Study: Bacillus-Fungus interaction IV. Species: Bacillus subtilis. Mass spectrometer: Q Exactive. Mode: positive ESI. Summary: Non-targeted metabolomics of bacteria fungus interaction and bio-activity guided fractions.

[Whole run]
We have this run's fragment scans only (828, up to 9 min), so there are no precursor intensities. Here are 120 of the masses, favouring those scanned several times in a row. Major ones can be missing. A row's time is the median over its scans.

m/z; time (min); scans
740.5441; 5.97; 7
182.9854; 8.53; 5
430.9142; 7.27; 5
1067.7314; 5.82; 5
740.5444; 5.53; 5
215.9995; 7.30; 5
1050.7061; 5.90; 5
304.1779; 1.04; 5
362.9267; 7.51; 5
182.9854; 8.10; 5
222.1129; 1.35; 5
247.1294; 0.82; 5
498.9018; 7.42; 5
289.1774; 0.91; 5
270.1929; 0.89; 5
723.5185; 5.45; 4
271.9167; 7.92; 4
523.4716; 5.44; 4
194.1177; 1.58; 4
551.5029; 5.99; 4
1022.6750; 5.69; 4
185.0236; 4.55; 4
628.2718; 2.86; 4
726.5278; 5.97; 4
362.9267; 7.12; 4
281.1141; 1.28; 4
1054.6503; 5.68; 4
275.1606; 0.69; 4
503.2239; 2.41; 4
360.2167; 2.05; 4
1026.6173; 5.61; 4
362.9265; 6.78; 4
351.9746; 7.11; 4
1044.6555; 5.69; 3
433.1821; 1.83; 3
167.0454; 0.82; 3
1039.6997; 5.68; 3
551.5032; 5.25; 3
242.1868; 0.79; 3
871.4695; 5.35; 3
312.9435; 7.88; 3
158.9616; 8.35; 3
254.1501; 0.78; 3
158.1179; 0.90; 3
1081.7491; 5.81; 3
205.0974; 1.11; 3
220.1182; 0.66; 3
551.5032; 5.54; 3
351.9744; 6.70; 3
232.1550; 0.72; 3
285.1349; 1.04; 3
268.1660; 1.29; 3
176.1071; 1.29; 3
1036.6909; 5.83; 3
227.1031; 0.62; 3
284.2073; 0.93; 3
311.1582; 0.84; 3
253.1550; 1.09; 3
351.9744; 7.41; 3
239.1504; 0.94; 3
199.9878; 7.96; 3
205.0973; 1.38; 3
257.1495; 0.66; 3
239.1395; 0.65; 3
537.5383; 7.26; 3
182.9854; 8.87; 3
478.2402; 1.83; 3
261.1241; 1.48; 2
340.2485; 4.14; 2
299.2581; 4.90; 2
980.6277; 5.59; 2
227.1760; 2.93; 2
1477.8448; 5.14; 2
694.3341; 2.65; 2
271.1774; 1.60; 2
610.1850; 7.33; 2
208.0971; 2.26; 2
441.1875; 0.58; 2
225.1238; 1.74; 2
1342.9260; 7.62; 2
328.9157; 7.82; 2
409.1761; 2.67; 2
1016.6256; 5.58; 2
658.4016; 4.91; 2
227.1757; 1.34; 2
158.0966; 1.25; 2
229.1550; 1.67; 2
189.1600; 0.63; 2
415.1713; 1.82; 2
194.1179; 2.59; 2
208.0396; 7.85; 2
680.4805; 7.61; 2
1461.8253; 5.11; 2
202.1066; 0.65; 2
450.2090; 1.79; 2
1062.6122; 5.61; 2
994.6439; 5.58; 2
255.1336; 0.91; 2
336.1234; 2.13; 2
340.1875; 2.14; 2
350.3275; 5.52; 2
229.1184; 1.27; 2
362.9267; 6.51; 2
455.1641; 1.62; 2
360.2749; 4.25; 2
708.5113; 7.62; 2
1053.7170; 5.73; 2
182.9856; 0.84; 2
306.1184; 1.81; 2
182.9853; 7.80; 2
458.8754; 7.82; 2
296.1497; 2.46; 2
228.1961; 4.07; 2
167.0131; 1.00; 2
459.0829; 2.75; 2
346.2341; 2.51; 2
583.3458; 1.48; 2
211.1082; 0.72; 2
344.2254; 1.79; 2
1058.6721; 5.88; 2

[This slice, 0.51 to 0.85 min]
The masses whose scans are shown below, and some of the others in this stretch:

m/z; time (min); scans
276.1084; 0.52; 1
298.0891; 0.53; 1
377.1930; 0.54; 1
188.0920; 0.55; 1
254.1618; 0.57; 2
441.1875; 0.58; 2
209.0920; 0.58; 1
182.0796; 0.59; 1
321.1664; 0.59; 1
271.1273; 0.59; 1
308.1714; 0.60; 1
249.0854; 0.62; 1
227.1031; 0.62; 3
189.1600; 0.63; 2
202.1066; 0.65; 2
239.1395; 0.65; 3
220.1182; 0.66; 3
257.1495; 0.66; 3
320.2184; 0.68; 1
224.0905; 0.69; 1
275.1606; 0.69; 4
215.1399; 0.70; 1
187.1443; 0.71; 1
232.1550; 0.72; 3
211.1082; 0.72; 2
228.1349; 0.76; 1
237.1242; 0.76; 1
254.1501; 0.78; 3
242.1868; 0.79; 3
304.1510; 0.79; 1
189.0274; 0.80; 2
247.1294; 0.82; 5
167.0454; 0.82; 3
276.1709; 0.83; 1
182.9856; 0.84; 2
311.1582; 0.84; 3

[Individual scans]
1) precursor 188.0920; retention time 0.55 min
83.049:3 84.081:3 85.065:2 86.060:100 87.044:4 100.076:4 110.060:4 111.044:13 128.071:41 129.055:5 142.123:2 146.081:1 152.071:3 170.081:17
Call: C8H14NO4+; most likely C8H13NO4 as [M+H]+. No structure assigned. Confidence 0.91.
Annotated peaks:
- 86.060 C4H8NO+ loss of C4H6O3
- 110.060 C6H8NO+ loss of C2H6O3
- 111.044 C6H7O2+ loss of C2H7NO2
- 128.071 C6H10NO2+ loss of C2H4O2
- 129.055 C6H9O3+ loss of C2H5NO
- 170.081 C8H12NO3+ loss of H2O

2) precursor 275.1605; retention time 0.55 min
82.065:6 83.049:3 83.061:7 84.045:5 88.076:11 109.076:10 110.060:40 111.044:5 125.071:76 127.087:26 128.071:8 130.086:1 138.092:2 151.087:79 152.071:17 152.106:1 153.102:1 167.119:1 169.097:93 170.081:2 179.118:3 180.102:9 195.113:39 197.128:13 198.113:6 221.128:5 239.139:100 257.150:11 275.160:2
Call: C12H23N2O5+; most likely C12H22N2O5 as [M+H]+. No structure assigned. Confidence 1.00. Likely class: Organooxygen compounds.
Annotated peaks:
- 82.065 C5H8N+ loss of C7H15NO5
- 83.061 C4H7N2+ loss of C8H16O5
- 84.045 C4H6NO+ loss of C8H17NO4
- 88.076 C4H10NO+ loss of C8H13NO4
- 109.076 C6H9N2+ loss of C6H14O5
- 110.060 C6H8NO+ loss of C6H15NO4
- 111.044 C6H7O2+ loss of C6H16N2O3
- 125.071 C6H9N2O+ loss of C6H14O4
- 127.087 C6H11N2O+ loss of C6H12O4
- 128.071 C6H10NO2+ loss of C6H13NO3
- 151.087 C8H11N2O+
- 169.097 C8H13N2O2+ loss of C4H10O3
- 180.102 C10H14NO2+
- 195.113 C10H15N2O2+
- 197.128 C10H17N2O2+ loss of C2H6O3
- 198.113 C10H16NO3+ loss of C2H7NO2
- 221.128 C12H17N2O2+ loss of 3 H2O
- 239.139 C12H19N2O3+ loss of 2 H2O
- 257.150 C12H21N2O4+ loss of H2O
- 275.160 C12H23N2O5+ (precursor)

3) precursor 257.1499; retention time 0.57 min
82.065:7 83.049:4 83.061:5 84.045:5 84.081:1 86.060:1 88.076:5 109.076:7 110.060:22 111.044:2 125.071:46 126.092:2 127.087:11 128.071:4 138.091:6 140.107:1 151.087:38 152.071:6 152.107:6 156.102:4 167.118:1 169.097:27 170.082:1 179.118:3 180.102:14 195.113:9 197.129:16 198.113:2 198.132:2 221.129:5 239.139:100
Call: Elutes with scan 2, and together they fit one molecule, C12H22N2O5, as [M+H]+ there and [M+H-H2O]+ here. That would make the ion C12H21N2O4+.
Annotated peaks:
- 82.065 C5H8N+ loss of C7H13NO4
- 83.061 C4H7N2+ loss of C8H14O4
- 84.045 C4H6NO+ loss of C8H15NO3
- 88.076 C4H10NO+ loss of C8H11NO3
- 109.076 C6H9N2+ loss of C6H12O4
- 110.060 C6H8NO+ loss of C6H13NO3
- 125.071 C6H9N2O+ loss of C6H12O3
- 127.087 C6H11N2O+ loss of C6H10O3
- 128.071 C6H10NO2+ loss of C6H11NO2
- 138.091 C8H12NO+ loss of C4H9NO3
- 151.087 C8H11N2O+ loss of C4H10O3
- 152.071 C8H10NO2+ loss of C4H11NO2
- 152.107 C9H14NO+ loss of C3H7NO3
- 156.102 C8H14NO2+ loss of C4H7NO2
- 169.097 C8H13N2O2+ loss of C4H8O2
- 180.102 C10H14NO2+ loss of C2H7NO2
- 195.113 C10H15N2O2+ loss of C2H6O2
- 197.129 C10H17N2O2+ loss of C2H4O2
- 221.129 C12H17N2O2+ loss of 2 H2O
- 239.139 C12H19N2O3+ loss of H2O

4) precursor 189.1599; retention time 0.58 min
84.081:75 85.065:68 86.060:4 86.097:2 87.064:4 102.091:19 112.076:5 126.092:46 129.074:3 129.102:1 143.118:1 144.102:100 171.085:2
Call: The ion is C9H21N2O2+. Confidence 0.98.
Annotated peaks:
- 84.081 C5H10N+ loss of C4H11NO2
- 85.065 C5H9O+ loss of C4H12N2O
- 102.091 C5H12NO+ loss of C4H9NO
- 112.076 C6H10NO+
- 126.092 C7H12NO+
- 144.102 C7H14NO2+ loss of C2H7N

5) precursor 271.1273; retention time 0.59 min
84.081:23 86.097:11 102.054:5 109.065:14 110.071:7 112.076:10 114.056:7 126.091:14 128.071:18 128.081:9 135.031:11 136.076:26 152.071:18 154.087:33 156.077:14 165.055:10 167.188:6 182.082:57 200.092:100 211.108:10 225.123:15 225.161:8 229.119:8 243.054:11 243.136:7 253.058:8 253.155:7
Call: By mass alone: 154.087 C8H12NO2+, 152.071 C8H10NO2+, 136.076 C8H10NO+, 128.081 C5H10N3O+, 126.091 C7H12NO+, 112.076 C6H10NO+, 110.071 C5H8N3+, 109.065 C7H9O+, 102.054 C4H8NO2+, 86.097 C5H12N+, 84.081 C5H10N+. Possible markers: 136.076 (tyrosine immonium), 84.081 (lysine or pipecolate immonium).

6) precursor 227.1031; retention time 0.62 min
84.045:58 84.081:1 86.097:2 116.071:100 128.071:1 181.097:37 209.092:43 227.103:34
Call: Formula C10H14N2O4, ion [M+H]+. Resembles PyroGlu-Pro (O=C1CCC(C(=O)N2CCCC2C(=O)O)N1) but not peak for peak; possibly an isomer. Compound class: Organic acids and derivatives > Carboxylic acids and derivatives.
Annotated peaks:
- 84.045 C4H6NO+ loss of C6H9NO3
- 84.081 C5H10N+ loss of C5H5NO4
- 86.097 C5H12N+ loss of C5H3NO4
- 116.071 C5H10NO2+ loss of C5H5NO2
- 181.097 C9H13N2O2+ loss of CH2O2
- 209.092 C10H13N2O3+ loss of H2O
- 227.103 C10H15N2O4+ (precursor)

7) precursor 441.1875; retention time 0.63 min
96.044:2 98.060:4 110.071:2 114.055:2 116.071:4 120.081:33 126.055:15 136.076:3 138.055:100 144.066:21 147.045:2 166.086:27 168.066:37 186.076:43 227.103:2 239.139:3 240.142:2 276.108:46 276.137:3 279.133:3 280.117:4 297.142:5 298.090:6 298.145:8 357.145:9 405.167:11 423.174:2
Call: C20H29N2O9+; most likely C20H28N2O9 as [M+H]+. No structure assigned. Confidence 0.98.
Annotated peaks:
- 98.060 C5H8NO+
- 116.071 C5H10NO2+
- 120.081 C8H10N+
- 126.055 C6H8NO2+
- 138.055 C7H8NO2+
- 144.066 C6H10NO3+
- 166.086 C9H12NO2+
- 168.066 C8H10NO3+
- 186.076 C8H12NO4+
- 276.108 C11H18NO7+ loss of C9H11NO2
- 280.117 C14H18NO5+ loss of C6H11NO4
- 298.145 C18H20NO3+
- 357.145 C19H21N2O5+
- 405.167 C20H25N2O7+ loss of 2 H2O

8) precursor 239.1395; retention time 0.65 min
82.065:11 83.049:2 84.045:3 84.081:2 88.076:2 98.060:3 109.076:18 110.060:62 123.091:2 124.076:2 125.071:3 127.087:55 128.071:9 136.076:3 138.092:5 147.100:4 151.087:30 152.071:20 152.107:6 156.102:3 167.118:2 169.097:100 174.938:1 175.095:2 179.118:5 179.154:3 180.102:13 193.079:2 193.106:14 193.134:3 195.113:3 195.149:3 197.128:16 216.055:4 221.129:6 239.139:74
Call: Comes out with scan 2, and together they fit one molecule, C12H22N2O5, as [M+H]+ there and [M+H-2H2O]+ here. So this ion is probably C12H19N2O3+.
Annotated peaks:
- 82.065 C5H8N+ loss of C7H11NO3
- 109.076 C6H9N2+ loss of C6H10O3
- 110.060 C6H8NO+ loss of C6H11NO2
- 127.087 C6H11N2O+ loss of C6H8O2
- 128.071 C6H10NO2+ loss of C6H9NO
- 138.092 C8H12NO+ loss of C4H7NO2
- 151.087 C8H11N2O+ loss of C4H8O2
- 152.071 C8H10NO2+ loss of C4H9NO
- 152.107 C9H14NO+ loss of C3H5NO2
- 169.097 C8H13N2O2+ loss of C4H6O
- 179.118 C10H15N2O+ loss of C2H4O2
- 180.102 C10H14NO2+ loss of C2H5NO
- 197.128 C10H17N2O2+ loss of C2H2O
- 221.129 C12H17N2O2+ loss of H2O
- 239.139 C12H19N2O3+ (precursor)

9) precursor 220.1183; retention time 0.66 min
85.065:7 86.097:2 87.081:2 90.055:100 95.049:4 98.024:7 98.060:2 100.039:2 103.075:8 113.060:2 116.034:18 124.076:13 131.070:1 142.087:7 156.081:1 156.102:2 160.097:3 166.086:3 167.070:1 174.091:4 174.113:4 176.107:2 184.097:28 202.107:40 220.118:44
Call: Putatively pantothenic acid (C9H17NO5, [M+H]+): CC(C)(CO)C(O)C(=O)NCCC(=O)O. Belongs to Organic oxygen compounds > Organooxygen compounds.
Annotated peaks:
- 85.065 C5H9O+ loss of C4H9NO4
- 86.097 C5H12N+ loss of C4H6O5
- 87.081 C5H11O+ loss of C4H7NO4
- 90.055 C3H8NO2+ loss of C6H10O3
- 95.049 C6H7O+
- 98.024 C4H4NO2+
- 100.039 C4H6NO2+ loss of C5H12O3
- 103.075 C5H11O2+ (*C(O)C(C)(C)CO)
- 113.060 C6H9O2+ loss of C3H9NO3
- 116.034 C4H6NO3+ (*C(=O)NCCC(=O)O)
- 124.076 C7H10NO+
- 131.070 C6H11O3+ (*C(=O)C(O)C(C)(C)CO)
- 142.087 C7H12NO2+ loss of C2H6O3
- 156.102 C8H14NO2+ loss of CH2O2 + H2O
- 160.097 C7H14NO3+ (*CNC(=O)C(O)C(C)(C)CO)
- 166.086 C9H12NO2+ loss of 3 H2O
- 174.113 C8H16NO3+ loss of CH2O2
- 184.097 C9H14NO3+ loss of 2 H2O
- 202.107 C9H16NO4+ loss of H2O
- 220.118 C9H18NO5+ (precursor)

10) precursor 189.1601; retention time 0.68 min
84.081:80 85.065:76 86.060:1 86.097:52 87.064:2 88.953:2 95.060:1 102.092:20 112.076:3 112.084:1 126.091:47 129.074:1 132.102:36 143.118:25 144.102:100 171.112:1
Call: The ion is C9H21N2O2+. Confidence 0.98.
Structure candidates for C9H17NO2 [M+NH4]+, most likely first:
- N-(4-oxopentyl)butanamide, CCCC(=O)NCCCC(C)=O, p=45%
- something else, p=55%
Annotated peaks:
- 84.081 C5H10N+ loss of C4H11NO2
- 85.065 C5H9O+ loss of C4H12N2O
- 86.097 C5H12N+ loss of C4H9NO2
- 102.092 C5H12NO+ loss of C4H9NO
- 126.091 C7H12NO+
- 132.102 C6H14NO2+ loss of C3H7N
- 143.118 C7H15N2O+ loss of C2H6O
- 144.102 C7H14NO2+ loss of C2H7N

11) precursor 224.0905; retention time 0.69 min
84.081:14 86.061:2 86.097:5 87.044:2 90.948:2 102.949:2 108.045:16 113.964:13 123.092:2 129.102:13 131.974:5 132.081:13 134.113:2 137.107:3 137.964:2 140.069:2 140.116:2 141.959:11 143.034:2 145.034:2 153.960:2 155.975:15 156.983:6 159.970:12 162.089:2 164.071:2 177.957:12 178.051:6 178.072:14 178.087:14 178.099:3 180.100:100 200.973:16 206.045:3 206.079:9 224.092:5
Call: Losses from the precursor: CO2 to 180.100. By mass alone: 132.081 C9H10N+, 108.045 C6H6NO+, 84.081 C5H10N+.

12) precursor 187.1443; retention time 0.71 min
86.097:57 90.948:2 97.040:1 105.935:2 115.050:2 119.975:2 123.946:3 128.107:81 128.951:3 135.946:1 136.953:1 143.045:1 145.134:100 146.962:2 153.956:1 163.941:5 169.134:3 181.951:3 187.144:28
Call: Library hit: N-(5-acetamidopentyl)acetamide; C9H18N2O2; [M+H]+; CC(=O)NCCCCCNC(C)=O. Class: Organic acids and derivatives > Carboxylic acids and derivatives.
Annotated peaks:
- 86.097 C5H12N+ loss of C4H7NO2
- 128.107 C7H14NO+ (*CCCCCNC(C)=O)
- 145.134 C7H17N2O+ loss of C2H2O
- 169.134 C9H17N2O+ loss of H2O
- 187.144 C9H19N2O2+ (precursor)

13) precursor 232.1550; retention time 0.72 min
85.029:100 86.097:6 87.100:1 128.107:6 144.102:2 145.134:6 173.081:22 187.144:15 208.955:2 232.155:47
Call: Fragments are those of a acylcarnitine. Mass fits CAR 4:0, C11H21NO4, as [M+H]+.
Annotated peaks:
- 85.029 C4H5O2+ loss of C7H17NO2
- 86.097 C5H12N+ loss of C6H10O4
- 128.107 C7H14NO+ loss of C4H8O3
- 173.081 C8H13O4+ loss of C3H9N
- 232.155 C11H22NO4+ (precursor)

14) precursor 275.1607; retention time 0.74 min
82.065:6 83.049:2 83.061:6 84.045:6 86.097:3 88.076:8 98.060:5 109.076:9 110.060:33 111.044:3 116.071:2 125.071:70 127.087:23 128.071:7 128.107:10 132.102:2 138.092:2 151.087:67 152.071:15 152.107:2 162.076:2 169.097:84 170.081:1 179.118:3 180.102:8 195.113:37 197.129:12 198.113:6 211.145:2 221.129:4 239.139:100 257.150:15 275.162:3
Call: C12H23N2O5+; most likely C12H22N2O5 as [M+H]+. No structure assigned. Confidence 1.00. Likely class: Organooxygen compounds.
Annotated peaks:
- 82.065 C5H8N+ loss of C7H15NO5
- 83.061 C4H7N2+ loss of C8H16O5
- 84.045 C4H6NO+ loss of C8H17NO4
- 88.076 C4H10NO+ loss of C8H13NO4
- 98.060 C5H8NO+ loss of C7H15NO4
- 109.076 C6H9N2+ loss of C6H14O5
- 110.060 C6H8NO+ loss of C6H15NO4
- 125.071 C6H9N2O+ loss of C6H14O4
- 127.087 C6H11N2O+ loss of C6H12O4
- 128.071 C6H10NO2+ loss of C6H13NO3
- 128.107 C7H14NO+ loss of C5H9NO4
- 151.087 C8H11N2O+
- 169.097 C8H13N2O2+ loss of C4H10O3
- 180.102 C10H14NO2+
- 195.113 C10H15N2O2+
- 197.129 C10H17N2O2+ loss of C2H6O3
- 198.113 C10H16NO3+ loss of C2H7NO2
- 221.129 C12H17N2O2+ loss of 3 H2O
- 239.139 C12H19N2O3+ loss of 2 H2O
- 257.150 C12H21N2O4+ loss of H2O
- 275.162 C12H23N2O5+ (precursor)

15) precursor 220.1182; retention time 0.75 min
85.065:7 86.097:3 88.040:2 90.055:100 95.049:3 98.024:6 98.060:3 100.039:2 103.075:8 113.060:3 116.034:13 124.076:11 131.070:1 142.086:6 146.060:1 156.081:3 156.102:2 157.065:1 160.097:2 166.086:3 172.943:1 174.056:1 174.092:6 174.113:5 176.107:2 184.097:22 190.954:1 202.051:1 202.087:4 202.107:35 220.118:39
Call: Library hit: pantothenic acid; C9H17NO5; [M+H]+; CC(C)(CO)C(O)C(=O)NCCC(=O)O. Belongs to Organic oxygen compounds > Organooxygen compounds.
Annotated peaks:
- 85.065 C5H9O+ loss of C4H9NO4
- 86.097 C5H12N+ loss of C4H6O5
- 90.055 C3H8NO2+ loss of C6H10O3
- 95.049 C6H7O+
- 98.024 C4H4NO2+
- 100.039 C4H6NO2+ loss of C5H12O3
- 103.075 C5H11O2+ (*C(O)C(C)(C)CO)
- 113.060 C6H9O2+ loss of C3H9NO3
- 116.034 C4H6NO3+ (*C(=O)NCCC(=O)O)
- 124.076 C7H10NO+
- 131.070 C6H11O3+ (*C(=O)C(O)C(C)(C)CO)
- 142.086 C7H12NO2+ loss of C2H6O3
- 156.102 C8H14NO2+ loss of CH2O2 + H2O
- 160.097 C7H14NO3+ (*CNC(=O)C(O)C(C)(C)CO)
- 166.086 C9H12NO2+ loss of 3 H2O
- 174.113 C8H16NO3+ loss of CH2O2
- 184.097 C9H14NO3+ loss of 2 H2O
- 202.107 C9H16NO4+ loss of H2O
- 220.118 C9H18NO5+ (precursor)

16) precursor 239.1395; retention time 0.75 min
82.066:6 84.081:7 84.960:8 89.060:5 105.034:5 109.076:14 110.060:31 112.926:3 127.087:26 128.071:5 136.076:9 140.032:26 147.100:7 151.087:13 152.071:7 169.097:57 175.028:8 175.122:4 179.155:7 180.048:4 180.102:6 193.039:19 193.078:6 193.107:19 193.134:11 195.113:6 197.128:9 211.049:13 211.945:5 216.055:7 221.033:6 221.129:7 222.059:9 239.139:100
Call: This mass peaks at the same time as that of scan 2, and the two masses fit one molecule, C12H22N2O5, as [M+H]+ there and [M+H-2H2O]+ here. So this ion is probably C12H19N2O3+.
Annotated peaks:
- 82.066 C5H8N+ loss of C7H11NO3
- 84.081 C5H10N+ loss of C7H9NO3
- 105.034 C7H5O+ loss of C5H14N2O2
- 109.076 C6H9N2+ loss of C6H10O3
- 110.060 C6H8NO+ loss of C6H11NO2
- 127.087 C6H11N2O+ loss of C6H8O2
- 128.071 C6H10NO2+ loss of C6H9NO
- 136.076 C8H10NO+ loss of C4H9NO2
- 151.087 C8H11N2O+ loss of C4H8O2
- 152.071 C8H10NO2+ loss of C4H9NO
- 169.097 C8H13N2O2+ loss of C4H6O
- 180.102 C10H14NO2+ loss of C2H5NO
- 193.134 C11H17N2O+ loss of CH2O2
- 197.128 C10H17N2O2+ loss of C2H2O
- 221.129 C12H17N2O2+ loss of H2O
- 239.139 C12H19N2O3+ (precursor)

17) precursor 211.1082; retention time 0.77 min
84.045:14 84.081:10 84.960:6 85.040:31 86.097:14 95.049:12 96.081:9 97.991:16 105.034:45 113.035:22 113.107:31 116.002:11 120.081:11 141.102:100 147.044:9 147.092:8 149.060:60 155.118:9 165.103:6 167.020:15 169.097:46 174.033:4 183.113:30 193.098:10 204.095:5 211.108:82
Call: The ion is C10H15N2O3+. Confidence 0.94. Likely class: Carboxylic acids and derivatives.
Annotated peaks:
- 84.045 C4H6NO+ loss of C6H9NO2
- 84.081 C5H10N+ loss of C5H5NO3
- 85.040 C3H5N2O+ loss of C7H10O2
- 86.097 C5H12N+ loss of C5H3NO3
- 95.049 C6H7O+ loss of C4H8N2O2
- 96.081 C6H10N+ loss of C4H5NO3
- 105.034 C7H5O+ loss of C3H10N2O2
- 113.035 C4H5N2O2+ loss of C6H10O
- 113.107 C6H13N2+ loss of C4H2O3
- 120.081 C8H10N+ loss of C2H5NO3
- 141.102 C7H13N2O+ loss of C3H2O2
- 147.044 C9H7O2+
- 147.092 C9H11N2+ loss of CH2O2 + H2O
- 149.060 C9H9O2+ loss of CH6N2O
- 155.118 C8H15N2O+ loss of C2O2
- 165.103 C9H13N2O+ loss of CH2O2
- 169.097 C8H13N2O2+ loss of C2H2O
- 183.113 C9H15N2O2+ loss of CO
- 193.098 C10H13N2O2+ loss of H2O
- 211.108 C10H15N2O3+ (precursor)

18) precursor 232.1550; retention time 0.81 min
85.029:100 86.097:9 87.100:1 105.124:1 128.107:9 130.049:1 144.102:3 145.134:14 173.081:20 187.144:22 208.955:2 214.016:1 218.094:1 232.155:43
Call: Level 3: CAR 4:0 | C11H21NO4 | [M+H]+.
Annotated peaks:
- 85.029 C4H5O2+ loss of C7H17NO2
- 86.097 C5H12N+ loss of C6H10O4
- 128.107 C7H14NO+ loss of C4H8O3
- 173.081 C8H13O4+ loss of C3H9N
- 232.155 C11H22NO4+ (precursor)

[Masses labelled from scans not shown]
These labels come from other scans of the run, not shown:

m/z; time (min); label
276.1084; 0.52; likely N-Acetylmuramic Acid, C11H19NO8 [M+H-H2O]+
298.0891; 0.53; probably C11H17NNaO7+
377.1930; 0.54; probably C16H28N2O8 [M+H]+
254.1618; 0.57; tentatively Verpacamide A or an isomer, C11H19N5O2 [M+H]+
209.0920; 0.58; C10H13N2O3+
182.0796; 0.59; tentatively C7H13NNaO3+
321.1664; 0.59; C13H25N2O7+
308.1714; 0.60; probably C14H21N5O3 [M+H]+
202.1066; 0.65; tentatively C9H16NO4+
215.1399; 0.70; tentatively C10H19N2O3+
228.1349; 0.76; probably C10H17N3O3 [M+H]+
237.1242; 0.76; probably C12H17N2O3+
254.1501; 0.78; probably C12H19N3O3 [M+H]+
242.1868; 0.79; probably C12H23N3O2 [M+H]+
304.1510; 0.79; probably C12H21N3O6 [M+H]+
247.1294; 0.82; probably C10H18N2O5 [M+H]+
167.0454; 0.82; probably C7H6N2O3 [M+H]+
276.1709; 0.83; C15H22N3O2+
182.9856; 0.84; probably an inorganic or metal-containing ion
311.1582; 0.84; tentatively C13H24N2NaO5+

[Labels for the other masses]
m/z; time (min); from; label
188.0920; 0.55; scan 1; probably C8H13NO4 [M+H]+
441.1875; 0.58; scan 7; probably C20H28N2O9 [M+H]+
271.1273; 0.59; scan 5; unknown
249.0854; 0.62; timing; probably [M+Na]+ of the molecule that gives 227.1031 (tentatively PyroGlu-Pro or an isomer)
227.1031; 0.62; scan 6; tentatively PyroGlu-Pro or an isomer, C10H14N2O4 [M+H]+
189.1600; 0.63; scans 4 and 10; C9H21N2O2+
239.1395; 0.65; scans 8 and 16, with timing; probably [M+H-2H2O]+ of the molecule that gives 275.1606 (C12H22N2O5)
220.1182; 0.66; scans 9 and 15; putatively pantothenic acid, C9H17NO5 [M+H]+
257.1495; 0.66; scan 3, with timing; probably [M+H-H2O]+ of the molecule that gives 275.1606 (C12H22N2O5)
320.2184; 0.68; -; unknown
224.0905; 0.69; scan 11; unknown
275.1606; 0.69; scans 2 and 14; probably C12H22N2O5 [M+H]+
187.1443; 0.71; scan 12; putatively N-(5-acetamidopentyl)acetamide, C9H18N2O2 [M+H]+
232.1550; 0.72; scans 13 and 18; CAR 4:0, C11H21NO4 [M+H]+
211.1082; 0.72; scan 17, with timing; probably [M+H-NH3]+ of the molecule that gives 228.1349 (C10H17N3O3)
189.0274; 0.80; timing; probably [M+Na]+ of the molecule that gives 167.0454 (C7H6N2O3)

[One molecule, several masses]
- At 0.62 min, 2 masses probably come from one molecule, tentatively PyroGlu-Pro or an isomer (C10H14N2O4): 227.1031 [M+H]+ and 249.0854 [M+Na]+.
- At 0.69 min, 3 masses probably come from one molecule, C12H22N2O5: 275.1606 [M+H]+, 257.1495 [M+H-H2O]+ and 239.1395 [M+H-2H2O]+.
- At 0.76 min, 2 masses probably come from one molecule, C10H17N3O3: 228.1349 [M+H]+ and 211.1082 [M+H-NH3]+.
- At 0.82 min, 2 masses probably come from one molecule, C7H6N2O3: 167.0454 [M+H]+ and 189.0274 [M+Na]+.